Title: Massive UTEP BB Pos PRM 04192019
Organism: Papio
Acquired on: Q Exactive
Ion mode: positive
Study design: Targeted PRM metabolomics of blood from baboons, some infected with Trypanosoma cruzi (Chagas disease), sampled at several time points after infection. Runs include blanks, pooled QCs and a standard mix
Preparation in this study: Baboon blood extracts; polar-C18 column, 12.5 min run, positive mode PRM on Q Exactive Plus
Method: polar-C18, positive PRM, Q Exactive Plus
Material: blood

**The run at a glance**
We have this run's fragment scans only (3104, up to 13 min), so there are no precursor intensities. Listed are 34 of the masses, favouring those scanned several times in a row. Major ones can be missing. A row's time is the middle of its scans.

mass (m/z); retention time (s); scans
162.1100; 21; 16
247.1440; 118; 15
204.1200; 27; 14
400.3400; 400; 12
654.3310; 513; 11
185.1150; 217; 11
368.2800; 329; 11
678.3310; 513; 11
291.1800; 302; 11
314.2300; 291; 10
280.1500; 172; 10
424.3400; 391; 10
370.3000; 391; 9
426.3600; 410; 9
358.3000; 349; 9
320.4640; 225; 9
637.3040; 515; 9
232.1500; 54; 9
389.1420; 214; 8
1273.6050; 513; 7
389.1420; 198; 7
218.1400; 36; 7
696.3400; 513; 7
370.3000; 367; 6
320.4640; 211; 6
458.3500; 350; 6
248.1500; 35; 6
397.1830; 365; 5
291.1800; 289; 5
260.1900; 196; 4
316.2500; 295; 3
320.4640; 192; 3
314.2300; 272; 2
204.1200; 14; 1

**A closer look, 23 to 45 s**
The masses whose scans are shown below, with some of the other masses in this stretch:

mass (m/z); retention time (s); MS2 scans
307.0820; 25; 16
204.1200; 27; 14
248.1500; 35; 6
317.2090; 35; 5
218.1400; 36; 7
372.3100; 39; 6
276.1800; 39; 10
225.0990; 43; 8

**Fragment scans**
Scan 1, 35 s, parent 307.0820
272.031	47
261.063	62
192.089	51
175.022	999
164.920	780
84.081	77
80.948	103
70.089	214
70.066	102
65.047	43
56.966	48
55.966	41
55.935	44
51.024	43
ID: Fragments with one fitting formula: 84.081 C5H10N+, 70.066 C4H8N+. Formula: undetermined. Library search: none.

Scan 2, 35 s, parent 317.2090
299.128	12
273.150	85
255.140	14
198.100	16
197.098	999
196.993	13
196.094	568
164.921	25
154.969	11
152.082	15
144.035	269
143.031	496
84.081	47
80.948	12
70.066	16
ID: Best ion formula, uncertain: C15H29N2O5+. This scan alone may not settle the call. Much of the strong signal is not assigned to this ion.

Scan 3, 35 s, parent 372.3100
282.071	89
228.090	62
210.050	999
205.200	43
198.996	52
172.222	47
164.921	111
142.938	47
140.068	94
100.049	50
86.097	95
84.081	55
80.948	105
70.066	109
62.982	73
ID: Best ion formula, uncertain: C21H42NO4+. This scan alone may not settle the call. Much of the strong signal is not assigned to this ion.

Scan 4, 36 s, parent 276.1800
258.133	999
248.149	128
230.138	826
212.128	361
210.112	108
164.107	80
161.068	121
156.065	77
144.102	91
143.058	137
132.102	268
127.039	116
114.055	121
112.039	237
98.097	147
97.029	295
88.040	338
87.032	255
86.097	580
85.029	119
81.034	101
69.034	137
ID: Likely inorganic or metal-containing ion. This scan alone may not settle the call.

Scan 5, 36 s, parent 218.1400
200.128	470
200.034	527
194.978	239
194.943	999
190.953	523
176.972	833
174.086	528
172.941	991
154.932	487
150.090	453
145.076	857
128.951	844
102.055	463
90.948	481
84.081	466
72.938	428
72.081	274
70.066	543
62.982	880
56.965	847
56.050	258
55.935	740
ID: Best ion formula, uncertain: C10H20NO4+. Much of the strong signal is not assigned to this ion.

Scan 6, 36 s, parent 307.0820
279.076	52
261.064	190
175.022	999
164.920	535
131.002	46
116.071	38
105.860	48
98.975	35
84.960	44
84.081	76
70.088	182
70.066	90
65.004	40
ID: Best ion formula, uncertain: C15H15O7+. The call may need more than this one scan.

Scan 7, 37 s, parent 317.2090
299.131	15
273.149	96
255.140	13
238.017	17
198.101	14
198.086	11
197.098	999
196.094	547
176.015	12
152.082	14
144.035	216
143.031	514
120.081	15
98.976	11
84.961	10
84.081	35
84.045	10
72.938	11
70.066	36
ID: Best ion formula, uncertain: C15H29N2O5+. This scan alone may not settle the call. Much of the strong signal is not assigned to this ion.

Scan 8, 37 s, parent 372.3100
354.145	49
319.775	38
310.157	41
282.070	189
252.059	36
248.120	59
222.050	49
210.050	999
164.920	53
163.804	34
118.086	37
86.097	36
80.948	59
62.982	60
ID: Best ion formula, uncertain: C21H42NO4+. This scan alone may not settle the call. Much of the strong signal is not assigned to this ion.

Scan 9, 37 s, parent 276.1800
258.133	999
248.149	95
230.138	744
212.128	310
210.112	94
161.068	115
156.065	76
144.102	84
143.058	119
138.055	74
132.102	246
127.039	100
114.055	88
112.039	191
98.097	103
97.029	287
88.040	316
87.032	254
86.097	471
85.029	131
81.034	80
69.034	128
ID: Likely inorganic or metal-containing ion. This scan alone may not settle the call.

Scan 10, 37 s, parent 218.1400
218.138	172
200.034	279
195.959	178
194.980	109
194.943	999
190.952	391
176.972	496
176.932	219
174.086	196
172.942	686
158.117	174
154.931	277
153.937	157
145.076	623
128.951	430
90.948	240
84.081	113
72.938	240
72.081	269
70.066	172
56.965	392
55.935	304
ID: Best ion formula, uncertain: C10H20NO4+. Much of the strong signal is not assigned to this ion.

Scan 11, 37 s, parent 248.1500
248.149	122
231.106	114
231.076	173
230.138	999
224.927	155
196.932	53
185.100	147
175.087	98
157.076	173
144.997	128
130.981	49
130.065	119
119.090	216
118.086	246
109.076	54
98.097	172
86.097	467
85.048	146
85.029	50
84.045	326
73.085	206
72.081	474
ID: Best ion formula, uncertain: C11H22NO5+. This scan alone may not settle the call.
Assigned peaks: m/z 248.149 C11H22NO5+ precursor; m/z 230.138 C11H20NO4+ (H2O lost); m/z 130.065 C9H8N+; m/z 118.086 C5H12NO2+; m/z 98.097 C6H12N+; m/z 86.097 C5H12N+; m/z 85.029 C4H5O2+; m/z 84.045 C4H6NO+; m/z 72.081 C4H10N+

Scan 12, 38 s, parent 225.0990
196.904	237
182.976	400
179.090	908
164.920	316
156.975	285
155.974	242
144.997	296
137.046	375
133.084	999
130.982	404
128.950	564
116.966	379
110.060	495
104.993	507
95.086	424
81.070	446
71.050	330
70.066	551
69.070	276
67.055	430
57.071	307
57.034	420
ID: Likely inorganic or metal-containing ion. This scan alone may not settle the call.

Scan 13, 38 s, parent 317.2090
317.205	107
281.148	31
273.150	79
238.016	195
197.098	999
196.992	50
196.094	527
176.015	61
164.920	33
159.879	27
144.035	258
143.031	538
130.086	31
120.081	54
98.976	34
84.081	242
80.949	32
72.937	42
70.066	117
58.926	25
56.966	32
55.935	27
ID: Best ion formula, uncertain: C15H29N2O5+. This scan alone may not settle the call. Much of the strong signal is not assigned to this ion.

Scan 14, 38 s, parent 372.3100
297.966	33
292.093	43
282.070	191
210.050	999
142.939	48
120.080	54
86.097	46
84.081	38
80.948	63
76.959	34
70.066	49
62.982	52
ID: Best ion formula, uncertain: C21H42NO4+. This scan alone may not settle the call. Much of the strong signal is not assigned to this ion.

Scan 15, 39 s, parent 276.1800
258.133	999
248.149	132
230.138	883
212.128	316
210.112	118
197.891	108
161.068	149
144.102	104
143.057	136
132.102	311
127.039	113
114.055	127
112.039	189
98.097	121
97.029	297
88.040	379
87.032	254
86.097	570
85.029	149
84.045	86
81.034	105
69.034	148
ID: Likely inorganic or metal-containing ion. This scan alone may not settle the call.

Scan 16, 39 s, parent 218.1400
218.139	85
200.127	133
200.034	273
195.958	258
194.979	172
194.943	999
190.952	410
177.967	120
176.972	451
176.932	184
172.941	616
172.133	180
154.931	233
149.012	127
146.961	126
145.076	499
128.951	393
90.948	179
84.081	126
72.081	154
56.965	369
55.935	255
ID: Best ion formula, uncertain: C10H20NO4+. Much of the strong signal is not assigned to this ion.

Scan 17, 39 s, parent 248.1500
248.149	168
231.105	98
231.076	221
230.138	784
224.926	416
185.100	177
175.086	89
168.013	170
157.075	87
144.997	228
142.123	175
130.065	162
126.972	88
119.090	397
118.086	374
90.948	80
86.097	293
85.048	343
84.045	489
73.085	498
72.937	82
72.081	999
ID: Best ion formula, uncertain: C11H22NO5+. This scan alone may not settle the call.
Assigned peaks: m/z 248.149 C11H22NO5+ precursor; m/z 230.138 C11H20NO4+ (H2O lost); m/z 142.123 C8H16NO+; m/z 130.065 C9H8N+; m/z 118.086 C5H12NO2+; m/z 86.097 C5H12N+; m/z 84.045 C4H6NO+; m/z 72.081 C4H10N+

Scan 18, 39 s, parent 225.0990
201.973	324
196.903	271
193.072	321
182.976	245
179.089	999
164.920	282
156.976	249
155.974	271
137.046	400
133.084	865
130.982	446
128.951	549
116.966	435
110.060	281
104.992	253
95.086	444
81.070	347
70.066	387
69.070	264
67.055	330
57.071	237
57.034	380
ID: Likely inorganic or metal-containing ion. This scan alone may not settle the call.

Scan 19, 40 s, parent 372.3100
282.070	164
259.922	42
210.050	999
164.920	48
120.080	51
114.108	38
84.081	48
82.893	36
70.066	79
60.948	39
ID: Best ion formula, uncertain: C21H42NO4+. This scan alone may not settle the call. Much of the strong signal is not assigned to this ion.

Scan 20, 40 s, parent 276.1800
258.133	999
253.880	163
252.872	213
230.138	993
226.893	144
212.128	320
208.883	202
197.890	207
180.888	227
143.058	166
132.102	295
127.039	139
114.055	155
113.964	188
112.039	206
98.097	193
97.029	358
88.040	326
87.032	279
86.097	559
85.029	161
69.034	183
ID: Likely inorganic or metal-containing ion. This scan alone may not settle the call.

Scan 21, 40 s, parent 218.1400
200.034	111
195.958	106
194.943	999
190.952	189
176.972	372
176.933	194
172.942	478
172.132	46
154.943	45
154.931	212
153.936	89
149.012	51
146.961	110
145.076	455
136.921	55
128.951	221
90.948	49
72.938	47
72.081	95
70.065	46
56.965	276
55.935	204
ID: Best ion formula, uncertain: C10H20NO4+. Much of the strong signal is not assigned to this ion.

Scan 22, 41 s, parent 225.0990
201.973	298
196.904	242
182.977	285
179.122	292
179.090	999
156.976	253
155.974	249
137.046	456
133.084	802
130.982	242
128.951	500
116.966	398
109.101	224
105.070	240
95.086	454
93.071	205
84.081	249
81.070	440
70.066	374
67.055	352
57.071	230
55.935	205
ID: Likely inorganic or metal-containing ion. This scan alone may not settle the call.

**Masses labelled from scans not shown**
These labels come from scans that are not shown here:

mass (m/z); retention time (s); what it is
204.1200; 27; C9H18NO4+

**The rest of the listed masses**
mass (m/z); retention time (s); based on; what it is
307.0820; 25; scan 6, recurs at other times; tentatively C15H15O7+ (perhaps background, or a peak's tail)
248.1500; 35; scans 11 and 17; tentatively C11H22NO5+
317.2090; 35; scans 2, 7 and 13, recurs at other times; tentatively C15H29N2O5+ (the spectrum may be mixed) (perhaps background, or a peak's tail)
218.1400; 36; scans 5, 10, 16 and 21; tentatively C10H20NO4+ (the spectrum may be mixed)
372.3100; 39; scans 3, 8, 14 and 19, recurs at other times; tentatively C21H42NO4+ (the spectrum may be mixed) (perhaps background, or a peak's tail)
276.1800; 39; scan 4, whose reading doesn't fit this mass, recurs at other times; unknown (perhaps background, or a peak's tail)
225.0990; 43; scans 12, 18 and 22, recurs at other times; probably an inorganic or metal-containing ion (perhaps background, or a peak's tail)